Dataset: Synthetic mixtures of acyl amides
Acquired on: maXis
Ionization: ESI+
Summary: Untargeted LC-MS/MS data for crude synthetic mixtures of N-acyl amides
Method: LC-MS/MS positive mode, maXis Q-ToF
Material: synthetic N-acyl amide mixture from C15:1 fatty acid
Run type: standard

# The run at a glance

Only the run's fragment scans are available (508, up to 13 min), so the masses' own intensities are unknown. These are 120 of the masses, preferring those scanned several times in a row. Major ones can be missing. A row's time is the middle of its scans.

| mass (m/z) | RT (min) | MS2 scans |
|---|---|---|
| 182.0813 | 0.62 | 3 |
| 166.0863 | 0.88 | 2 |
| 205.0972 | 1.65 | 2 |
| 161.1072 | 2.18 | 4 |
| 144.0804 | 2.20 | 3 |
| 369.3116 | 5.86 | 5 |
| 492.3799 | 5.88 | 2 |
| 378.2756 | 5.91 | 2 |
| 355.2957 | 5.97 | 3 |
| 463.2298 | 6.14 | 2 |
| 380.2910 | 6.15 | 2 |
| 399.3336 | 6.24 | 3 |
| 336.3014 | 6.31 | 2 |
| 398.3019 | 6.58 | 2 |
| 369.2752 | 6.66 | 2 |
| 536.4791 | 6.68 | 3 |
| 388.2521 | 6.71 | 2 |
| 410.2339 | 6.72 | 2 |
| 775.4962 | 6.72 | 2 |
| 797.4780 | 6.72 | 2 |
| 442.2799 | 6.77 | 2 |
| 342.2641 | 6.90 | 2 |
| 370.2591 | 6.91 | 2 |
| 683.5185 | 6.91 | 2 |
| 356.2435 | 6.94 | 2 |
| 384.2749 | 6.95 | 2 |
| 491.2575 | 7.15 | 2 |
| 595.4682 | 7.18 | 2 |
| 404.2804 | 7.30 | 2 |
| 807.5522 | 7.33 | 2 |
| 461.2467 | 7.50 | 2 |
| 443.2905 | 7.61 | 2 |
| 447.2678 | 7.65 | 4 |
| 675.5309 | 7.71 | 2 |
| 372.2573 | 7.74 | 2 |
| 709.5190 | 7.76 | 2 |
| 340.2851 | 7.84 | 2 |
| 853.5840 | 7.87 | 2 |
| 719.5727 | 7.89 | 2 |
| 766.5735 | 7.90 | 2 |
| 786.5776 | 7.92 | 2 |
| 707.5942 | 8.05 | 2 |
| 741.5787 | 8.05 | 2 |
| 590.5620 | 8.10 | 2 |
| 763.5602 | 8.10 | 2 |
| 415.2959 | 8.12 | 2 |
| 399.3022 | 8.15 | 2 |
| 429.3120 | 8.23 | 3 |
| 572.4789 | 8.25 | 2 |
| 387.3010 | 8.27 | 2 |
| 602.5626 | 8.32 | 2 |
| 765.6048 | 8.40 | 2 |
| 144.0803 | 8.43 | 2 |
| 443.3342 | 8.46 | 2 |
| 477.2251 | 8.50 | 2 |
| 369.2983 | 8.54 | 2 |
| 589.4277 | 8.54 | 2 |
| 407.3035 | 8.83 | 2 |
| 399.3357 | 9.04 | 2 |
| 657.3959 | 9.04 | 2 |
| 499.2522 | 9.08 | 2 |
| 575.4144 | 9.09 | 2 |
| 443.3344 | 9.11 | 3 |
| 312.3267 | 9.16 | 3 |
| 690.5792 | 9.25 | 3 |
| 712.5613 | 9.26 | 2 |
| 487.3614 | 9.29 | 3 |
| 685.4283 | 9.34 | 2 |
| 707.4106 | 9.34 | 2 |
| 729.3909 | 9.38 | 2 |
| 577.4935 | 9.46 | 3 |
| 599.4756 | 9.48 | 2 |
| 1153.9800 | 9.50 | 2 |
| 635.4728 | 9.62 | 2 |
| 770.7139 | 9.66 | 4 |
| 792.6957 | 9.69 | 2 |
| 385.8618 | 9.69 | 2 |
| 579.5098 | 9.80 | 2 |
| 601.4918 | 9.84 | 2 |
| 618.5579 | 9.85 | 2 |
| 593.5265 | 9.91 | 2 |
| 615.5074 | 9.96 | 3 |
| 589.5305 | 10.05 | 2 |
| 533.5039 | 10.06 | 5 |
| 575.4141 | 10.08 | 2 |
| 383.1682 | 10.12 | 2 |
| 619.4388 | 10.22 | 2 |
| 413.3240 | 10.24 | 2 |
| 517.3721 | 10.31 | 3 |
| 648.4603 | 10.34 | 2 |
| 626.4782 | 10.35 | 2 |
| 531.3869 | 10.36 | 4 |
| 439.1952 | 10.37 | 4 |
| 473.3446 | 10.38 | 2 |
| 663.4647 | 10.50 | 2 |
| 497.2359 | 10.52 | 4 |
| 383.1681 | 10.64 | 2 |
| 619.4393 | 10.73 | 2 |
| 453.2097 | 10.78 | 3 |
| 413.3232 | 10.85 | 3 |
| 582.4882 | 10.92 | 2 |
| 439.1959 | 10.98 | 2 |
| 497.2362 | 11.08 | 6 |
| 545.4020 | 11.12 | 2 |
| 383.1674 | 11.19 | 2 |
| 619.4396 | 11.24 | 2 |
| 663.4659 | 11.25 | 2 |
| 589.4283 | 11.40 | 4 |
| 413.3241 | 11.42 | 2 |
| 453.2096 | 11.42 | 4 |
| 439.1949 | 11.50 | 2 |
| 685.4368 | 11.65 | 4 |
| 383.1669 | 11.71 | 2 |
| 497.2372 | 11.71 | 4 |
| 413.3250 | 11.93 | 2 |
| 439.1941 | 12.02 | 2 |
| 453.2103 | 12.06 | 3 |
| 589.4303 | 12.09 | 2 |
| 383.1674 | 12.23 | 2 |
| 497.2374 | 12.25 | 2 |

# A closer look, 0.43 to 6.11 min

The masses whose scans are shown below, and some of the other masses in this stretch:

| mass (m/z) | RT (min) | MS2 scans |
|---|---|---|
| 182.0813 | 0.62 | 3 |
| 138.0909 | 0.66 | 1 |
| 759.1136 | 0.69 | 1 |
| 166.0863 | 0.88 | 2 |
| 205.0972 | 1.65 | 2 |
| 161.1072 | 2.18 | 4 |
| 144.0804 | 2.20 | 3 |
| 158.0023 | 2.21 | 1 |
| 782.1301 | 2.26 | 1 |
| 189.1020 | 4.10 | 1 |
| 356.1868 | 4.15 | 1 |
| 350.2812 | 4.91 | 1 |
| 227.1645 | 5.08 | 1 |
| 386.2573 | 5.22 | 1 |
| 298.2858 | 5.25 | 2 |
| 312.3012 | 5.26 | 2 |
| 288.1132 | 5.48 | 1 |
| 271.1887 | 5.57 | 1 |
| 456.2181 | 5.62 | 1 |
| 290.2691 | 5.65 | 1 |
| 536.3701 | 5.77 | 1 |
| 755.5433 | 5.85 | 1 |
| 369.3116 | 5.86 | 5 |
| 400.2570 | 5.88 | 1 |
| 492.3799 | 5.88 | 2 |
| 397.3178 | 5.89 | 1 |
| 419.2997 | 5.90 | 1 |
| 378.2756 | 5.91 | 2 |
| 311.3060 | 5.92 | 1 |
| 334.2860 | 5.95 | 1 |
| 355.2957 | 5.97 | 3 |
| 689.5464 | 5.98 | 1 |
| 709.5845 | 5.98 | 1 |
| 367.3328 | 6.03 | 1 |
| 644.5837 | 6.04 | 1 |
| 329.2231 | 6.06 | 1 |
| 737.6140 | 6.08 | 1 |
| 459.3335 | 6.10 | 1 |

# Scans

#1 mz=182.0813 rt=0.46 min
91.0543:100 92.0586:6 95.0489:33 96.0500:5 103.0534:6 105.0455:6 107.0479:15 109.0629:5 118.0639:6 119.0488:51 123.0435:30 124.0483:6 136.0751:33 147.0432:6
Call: Putatively Tyrosine (C9H11NO3, [M+H]+): NC(Cc1ccc(O)cc1)C(=O)O

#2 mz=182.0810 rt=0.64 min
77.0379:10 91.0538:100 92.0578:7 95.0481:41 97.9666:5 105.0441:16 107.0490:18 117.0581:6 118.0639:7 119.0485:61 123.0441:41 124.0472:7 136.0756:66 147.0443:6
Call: Neutral losses: CH2O2 (formic acid (or H2O + CO)) to 136.0756. Characteristic ions: 136.0756 tyrosine immonium, 91.0538 benzyl/tropylium. Tyrosine, C9H11NO3, [M+H]+, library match (level 2). SMILES NC(Cc1ccc(O)cc1)C(=O)O

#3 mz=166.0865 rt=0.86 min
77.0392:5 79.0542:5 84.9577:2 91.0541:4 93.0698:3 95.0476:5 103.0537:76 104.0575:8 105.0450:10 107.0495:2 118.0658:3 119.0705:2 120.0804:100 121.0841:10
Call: Phenylalanine, C9H11NO2, [M+H]+, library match (level 2). SMILES NC(Cc1ccccc1)C(=O)O

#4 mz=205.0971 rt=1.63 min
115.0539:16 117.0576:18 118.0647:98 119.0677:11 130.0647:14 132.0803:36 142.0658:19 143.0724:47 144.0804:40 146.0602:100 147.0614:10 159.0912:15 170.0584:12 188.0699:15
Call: Fragment formulas: 146.0602 C9H8NO+, 144.0804 C10H10N+, 142.0658 C10H8N+, 132.0803 C9H10N+, 118.0647 C8H8N+, 115.0539 C9H7+. C11H12N2O2, seen as [M+H]+. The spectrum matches Tryptophan, OC(=O)C(N)Cc1c[nH]c2ccccc12 (MSI level 2).

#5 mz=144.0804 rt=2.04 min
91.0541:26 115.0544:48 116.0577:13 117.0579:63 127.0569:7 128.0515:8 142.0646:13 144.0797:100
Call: Ion formula C10H10N+; adduct and structure open. Estimated probability 1.00.

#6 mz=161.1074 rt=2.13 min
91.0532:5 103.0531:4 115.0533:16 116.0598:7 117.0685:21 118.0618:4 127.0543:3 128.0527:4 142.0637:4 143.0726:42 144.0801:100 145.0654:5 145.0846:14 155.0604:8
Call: Fragments: 144.0801 C10H10N+, 115.0533 C9H7+, 103.0531 C8H7+, 91.0532 C7H7+. Likely Tryptamine, NCCc1c[nH]c2ccccc12 (C10H12N2, [M+H]+). Estimated probability 0.83.
Ranked candidates for C10H12N2 [M+H]+:
- Tryptamine, NCCc1c[nH]c2ccccc12 0.83
- something else 0.17

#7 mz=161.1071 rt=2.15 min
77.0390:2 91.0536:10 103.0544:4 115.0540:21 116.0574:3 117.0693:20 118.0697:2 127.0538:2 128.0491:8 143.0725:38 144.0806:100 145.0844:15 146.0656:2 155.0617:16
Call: Likely Tryptamine, NCCc1c[nH]c2ccccc12 (C10H12N2, [M+H]+). Estimated probability 0.83.
Ranked candidates for C10H12N2 [M+H]+:
- Tryptamine, NCCc1c[nH]c2ccccc12 0.83
- something else 0.17

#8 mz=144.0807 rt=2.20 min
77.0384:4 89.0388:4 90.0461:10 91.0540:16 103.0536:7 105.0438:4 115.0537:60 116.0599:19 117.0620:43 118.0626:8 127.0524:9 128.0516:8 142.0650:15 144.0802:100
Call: Elutes with scan 6, and the two masses fit one molecule, C10H12N2, as [M+H]+ there and [M+H-NH3]+ here. The ion is then C10H10N+.

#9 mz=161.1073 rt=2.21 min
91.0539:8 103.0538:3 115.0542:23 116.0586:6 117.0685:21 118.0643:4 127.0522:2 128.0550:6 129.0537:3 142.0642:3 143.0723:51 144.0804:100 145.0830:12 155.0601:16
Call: Likely Tryptamine, NCCc1c[nH]c2ccccc12 (C10H12N2, [M+H]+). Estimated probability 0.83.
Ranked candidates for C10H12N2 [M+H]+:
- Tryptamine, NCCc1c[nH]c2ccccc12 0.83
- something else 0.17

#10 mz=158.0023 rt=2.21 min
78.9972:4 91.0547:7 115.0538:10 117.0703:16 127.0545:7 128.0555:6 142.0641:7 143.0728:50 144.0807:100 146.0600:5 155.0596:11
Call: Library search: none. No formula scored well.

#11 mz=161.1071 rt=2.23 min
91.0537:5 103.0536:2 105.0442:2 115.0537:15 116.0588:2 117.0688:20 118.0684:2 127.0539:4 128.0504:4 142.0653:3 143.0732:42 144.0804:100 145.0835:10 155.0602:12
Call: Ion formula C10H13N2+; adduct and structure open. Estimated probability 1.00.

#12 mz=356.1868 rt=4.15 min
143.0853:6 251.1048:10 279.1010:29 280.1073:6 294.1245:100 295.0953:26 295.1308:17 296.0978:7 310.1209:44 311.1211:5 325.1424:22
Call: Assigned product ions: 325.1424 C20H21O4+, 279.1010 C18H15O3+. Neutral formula C21H25NO4 ([M+H]+); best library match Glaucine, SMILES COc1cc2c(cc1OC)-c1c(OC)c(OC)cc3c1C(C2)N(C)CC3.

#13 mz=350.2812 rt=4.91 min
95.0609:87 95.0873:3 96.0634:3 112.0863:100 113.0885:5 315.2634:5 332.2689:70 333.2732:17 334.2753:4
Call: Tentative composition C20H36N3O2+. Estimated probability 0.50.

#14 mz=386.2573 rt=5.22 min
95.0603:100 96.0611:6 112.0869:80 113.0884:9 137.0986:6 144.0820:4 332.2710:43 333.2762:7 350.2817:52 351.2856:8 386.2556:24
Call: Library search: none. No formula scored well. Low-mass fragments fit 112.0869 C5H10N3+, 95.0603 C5H7N2+.

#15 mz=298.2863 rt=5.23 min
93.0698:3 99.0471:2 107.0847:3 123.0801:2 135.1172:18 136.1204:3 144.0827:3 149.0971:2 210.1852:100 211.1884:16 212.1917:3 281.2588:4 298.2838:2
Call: Assigned product ions: 281.2588 C17H33N2O+, 210.1852 C13H24NO+, 135.1172 C10H15+. Ion C17H36N3O+, likely [M+H]+ of C17H35N3O; structure open. Estimated probability 0.79.

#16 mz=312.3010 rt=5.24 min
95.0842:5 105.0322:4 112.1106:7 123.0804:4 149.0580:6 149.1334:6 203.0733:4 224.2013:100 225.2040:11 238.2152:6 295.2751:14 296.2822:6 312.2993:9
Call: Fragment formulas: 238.2152 C15H28NO+, 224.2013 C14H26NO+. Ion C18H38N3O+, likely [M+H]+ of C18H37N3O; structure open. Estimated probability 0.87.

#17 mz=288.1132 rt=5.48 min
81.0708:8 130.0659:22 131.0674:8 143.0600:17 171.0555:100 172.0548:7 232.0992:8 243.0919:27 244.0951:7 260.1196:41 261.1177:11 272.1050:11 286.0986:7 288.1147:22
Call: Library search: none. No formula scored well. Losses from the precursor: CH3NO to 243.0919. Low-mass fragments fit 143.0600 C9H7N2+.

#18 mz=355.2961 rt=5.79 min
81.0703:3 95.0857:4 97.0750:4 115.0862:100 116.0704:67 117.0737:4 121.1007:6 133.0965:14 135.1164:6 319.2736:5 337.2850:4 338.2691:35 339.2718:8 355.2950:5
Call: Assigned ions: 116.0704 C5H10NO2+, 115.0862 C5H11N2O+. Ion C20H39N2O3+, likely [M+H]+ of C20H38N2O3; structure open. Estimated probability 0.99.

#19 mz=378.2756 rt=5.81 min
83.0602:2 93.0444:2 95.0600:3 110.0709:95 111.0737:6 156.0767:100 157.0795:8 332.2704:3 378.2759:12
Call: Ion formula C21H36N3O3+; adduct and structure open. Estimated probability 1.00.

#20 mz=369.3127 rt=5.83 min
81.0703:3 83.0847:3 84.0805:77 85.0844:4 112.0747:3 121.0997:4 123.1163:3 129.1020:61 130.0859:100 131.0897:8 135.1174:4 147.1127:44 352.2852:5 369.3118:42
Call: Assigned ions: 130.0859 C6H12NO2+, 84.0805 C5H10N+. Ion C21H41N2O3+, likely [M+H]+ of C21H40N2O3; structure open. Estimated probability 0.94.

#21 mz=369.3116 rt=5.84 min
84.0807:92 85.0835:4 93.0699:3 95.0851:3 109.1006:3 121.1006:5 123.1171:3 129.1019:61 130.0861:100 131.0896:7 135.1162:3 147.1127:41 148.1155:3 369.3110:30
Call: Ion C21H41N2O3+, likely [M+H]+ of C21H40N2O3; structure open. Estimated probability 0.94.

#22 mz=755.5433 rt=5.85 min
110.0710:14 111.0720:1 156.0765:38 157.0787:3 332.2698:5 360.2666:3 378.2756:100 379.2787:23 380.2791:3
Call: Ion C42H71N6O6+, likely [2M+H]+ of C21H35N3O3; structure open. Estimated probability 0.81. Class: Carboxylic acids and derivatives. Another ion of the same compound would help confirm this.

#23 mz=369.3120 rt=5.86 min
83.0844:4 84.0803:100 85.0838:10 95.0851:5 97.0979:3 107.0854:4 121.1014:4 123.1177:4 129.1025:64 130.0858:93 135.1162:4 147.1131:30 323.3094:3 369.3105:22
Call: Peaks explained: 130.0858 C6H12NO2+, 84.0803 C5H10N+. Ion C21H41N2O3+, likely [M+H]+ of C21H40N2O3; structure open. Estimated probability 0.94.

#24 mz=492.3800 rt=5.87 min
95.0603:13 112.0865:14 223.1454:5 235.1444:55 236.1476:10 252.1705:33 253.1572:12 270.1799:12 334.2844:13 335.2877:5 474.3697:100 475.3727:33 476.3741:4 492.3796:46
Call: Tentative composition C28H50N3O4+. Estimated probability 0.52.

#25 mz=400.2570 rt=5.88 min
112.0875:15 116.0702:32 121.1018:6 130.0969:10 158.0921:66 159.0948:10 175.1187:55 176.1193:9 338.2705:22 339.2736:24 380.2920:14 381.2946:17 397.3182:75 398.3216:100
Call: Comes out with scan 22, and the two masses fit one molecule, C21H35N3O3, as [2M+H]+ there and [M+Na]+ here. That would make the ion C21H35N3NaO3+.

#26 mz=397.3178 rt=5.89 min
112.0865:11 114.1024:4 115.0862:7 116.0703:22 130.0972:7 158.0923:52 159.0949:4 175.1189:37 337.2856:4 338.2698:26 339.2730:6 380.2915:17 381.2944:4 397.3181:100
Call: Assigned product ions: 175.1189 C6H15N4O2+, 158.0923 C6H12N3O2+, 116.0703 C5H10NO2+. Ion C21H41N4O3+, likely [M+H]+ of C21H40N4O3; structure open. Estimated probability 0.95.

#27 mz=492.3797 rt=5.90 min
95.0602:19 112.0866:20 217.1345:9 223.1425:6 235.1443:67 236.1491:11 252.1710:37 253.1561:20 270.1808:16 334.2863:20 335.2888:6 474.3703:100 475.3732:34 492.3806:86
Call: Assigned ions: 270.1808 C13H24N3O3+, 252.1710 C13H22N3O2+, 235.1443 C13H19N2O2+, 112.0866 C5H10N3+, 95.0602 C5H7N2+. Tentative composition C28H50N3O4+. Estimated probability 0.52.

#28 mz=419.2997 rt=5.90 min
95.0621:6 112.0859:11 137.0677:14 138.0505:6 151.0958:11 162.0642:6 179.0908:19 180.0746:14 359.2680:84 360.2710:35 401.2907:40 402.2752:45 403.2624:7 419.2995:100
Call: Comes out with scan 26, and the two masses fit one molecule, C21H40N4O3, as [M+H]+ there and [M+Na]+ here. The ion is then C21H40N4NaO3+.

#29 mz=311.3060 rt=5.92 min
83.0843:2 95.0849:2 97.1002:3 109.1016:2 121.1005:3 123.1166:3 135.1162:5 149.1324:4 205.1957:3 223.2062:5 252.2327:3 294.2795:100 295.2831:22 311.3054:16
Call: Ion C19H39N2O+, likely [M+H]+ of C19H38N2O; structure open. Estimated probability 0.94.

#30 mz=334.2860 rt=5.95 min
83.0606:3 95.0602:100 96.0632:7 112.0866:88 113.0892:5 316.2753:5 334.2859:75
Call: Assigned ions: 112.0866 C5H10N3+, 95.0602 C5H7N2+. Ion formula C20H36N3O+; adduct and structure open. Estimated probability 1.00.

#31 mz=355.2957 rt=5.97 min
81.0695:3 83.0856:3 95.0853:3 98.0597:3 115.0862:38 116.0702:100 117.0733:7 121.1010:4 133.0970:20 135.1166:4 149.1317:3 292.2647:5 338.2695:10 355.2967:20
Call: Ion formula C20H39N2O3+; adduct and structure open. Estimated probability 1.00.

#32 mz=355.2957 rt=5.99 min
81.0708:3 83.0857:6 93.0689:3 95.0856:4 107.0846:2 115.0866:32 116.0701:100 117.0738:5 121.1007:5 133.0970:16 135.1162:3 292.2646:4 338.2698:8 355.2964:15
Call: Assigned ions: 133.0970 C5H13N2O2+, 116.0701 C5H10NO2+, 115.0866 C5H11N2O+, 83.0857 C6H11+. Ion formula C20H39N2O3+; adduct and structure open. Estimated probability 1.00. Class: Carboxylic acids and derivatives.

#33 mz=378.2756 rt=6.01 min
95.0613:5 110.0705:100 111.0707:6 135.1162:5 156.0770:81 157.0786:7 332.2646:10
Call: Elutes with scan 22, and the two masses fit one molecule, C21H35N3O3, as [2M+H]+ there and [M+H]+ here. The ion is then C21H36N3O3+.

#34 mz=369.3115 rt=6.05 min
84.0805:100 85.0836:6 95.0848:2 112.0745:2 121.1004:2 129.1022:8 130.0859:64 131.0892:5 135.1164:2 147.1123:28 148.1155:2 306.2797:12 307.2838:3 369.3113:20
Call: Peaks explained: 130.0859 C6H12NO2+, 84.0805 C5H10N+. Ion formula C21H41N2O3+; adduct and structure open. Estimated probability 0.99.

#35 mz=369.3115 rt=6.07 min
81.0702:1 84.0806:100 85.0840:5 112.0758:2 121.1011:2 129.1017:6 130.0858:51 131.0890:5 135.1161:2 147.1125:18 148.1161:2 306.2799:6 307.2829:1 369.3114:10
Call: Ion formula C21H41N2O3+; adduct and structure open. Estimated probability 0.99. Class: Carboxylic acids and derivatives.

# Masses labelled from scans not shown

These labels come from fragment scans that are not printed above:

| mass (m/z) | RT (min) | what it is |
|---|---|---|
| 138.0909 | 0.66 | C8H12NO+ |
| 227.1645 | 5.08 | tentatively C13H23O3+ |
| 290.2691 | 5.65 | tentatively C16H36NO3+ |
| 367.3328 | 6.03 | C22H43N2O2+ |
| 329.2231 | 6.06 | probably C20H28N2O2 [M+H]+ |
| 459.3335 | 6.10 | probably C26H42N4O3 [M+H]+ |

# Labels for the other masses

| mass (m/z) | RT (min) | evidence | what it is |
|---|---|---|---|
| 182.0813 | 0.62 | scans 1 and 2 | putatively Tyrosine, C9H11NO3 [M+H]+ |
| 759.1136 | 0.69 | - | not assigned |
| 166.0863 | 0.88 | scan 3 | putatively Phenylalanine, C9H11NO2 [M+H]+ |
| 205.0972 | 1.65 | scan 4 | putatively Tryptophan, C11H12N2O2 [M+H]+ |
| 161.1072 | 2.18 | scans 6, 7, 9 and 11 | likely Tryptamine, C10H12N2 [M+H]+ |
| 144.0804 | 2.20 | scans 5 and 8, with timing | probably [M+H-NH3]+ of the molecule that gives 161.1072 (likely Tryptamine) |
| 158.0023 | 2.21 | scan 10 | not assigned |
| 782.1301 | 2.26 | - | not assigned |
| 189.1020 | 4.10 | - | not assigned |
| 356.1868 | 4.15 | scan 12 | putatively Glaucine, C21H25NO4 [M+H]+ |
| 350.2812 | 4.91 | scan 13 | tentatively C20H36N3O2+ |
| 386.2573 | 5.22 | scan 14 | not assigned |
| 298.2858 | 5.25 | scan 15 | probably C17H35N3O [M+H]+ |
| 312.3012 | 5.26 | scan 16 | probably C18H37N3O [M+H]+ |
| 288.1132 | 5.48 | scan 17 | not assigned |
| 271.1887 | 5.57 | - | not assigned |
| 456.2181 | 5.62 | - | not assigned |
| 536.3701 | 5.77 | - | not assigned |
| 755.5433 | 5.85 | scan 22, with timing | probably [2M+H]+ of the molecule that gives 378.2756 (C21H35N3O3) |
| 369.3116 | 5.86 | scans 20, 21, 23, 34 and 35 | probably C21H40N2O3 [M+H]+ |
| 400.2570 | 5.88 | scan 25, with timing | probably [M+Na]+ of the molecule that gives 378.2756 (C21H35N3O3) |
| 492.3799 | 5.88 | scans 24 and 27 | tentatively C28H50N3O4+ |
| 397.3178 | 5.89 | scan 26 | probably C21H40N4O3 [M+H]+ |
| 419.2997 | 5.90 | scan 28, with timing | probably [M+Na]+ of the molecule that gives 397.3178 (C21H40N4O3) |
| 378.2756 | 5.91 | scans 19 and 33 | probably C21H35N3O3 [M+H]+ |
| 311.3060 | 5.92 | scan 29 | probably C19H38N2O [M+H]+ |
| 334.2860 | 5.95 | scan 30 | C20H36N3O+ |
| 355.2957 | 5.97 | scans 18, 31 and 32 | probably C20H38N2O3 [M+H]+ |
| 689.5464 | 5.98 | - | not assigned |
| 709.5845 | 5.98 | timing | probably [2M+H]+ of the molecule that gives 355.2957 (C20H38N2O3) |
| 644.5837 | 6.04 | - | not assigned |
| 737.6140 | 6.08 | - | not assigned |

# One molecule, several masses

- At 2.18 min, 2 masses probably come from one molecule, likely Tryptamine (C10H12N2): 161.1072 [M+H]+ and 144.0804 [M+H-NH3]+.
- At 5.89 min, 2 masses probably come from one molecule, C21H40N4O3: 397.3178 [M+H]+ and 419.2997 [M+Na]+.
- At 5.91 min, 3 masses probably come from one molecule, C21H35N3O3: 378.2756 [M+H]+, 400.2570 [M+Na]+ and 755.5433 [2M+H]+.
- At 5.97 min, 2 masses probably come from one molecule, C20H38N2O3: 355.2957 [M+H]+ and 709.5845 [2M+H]+.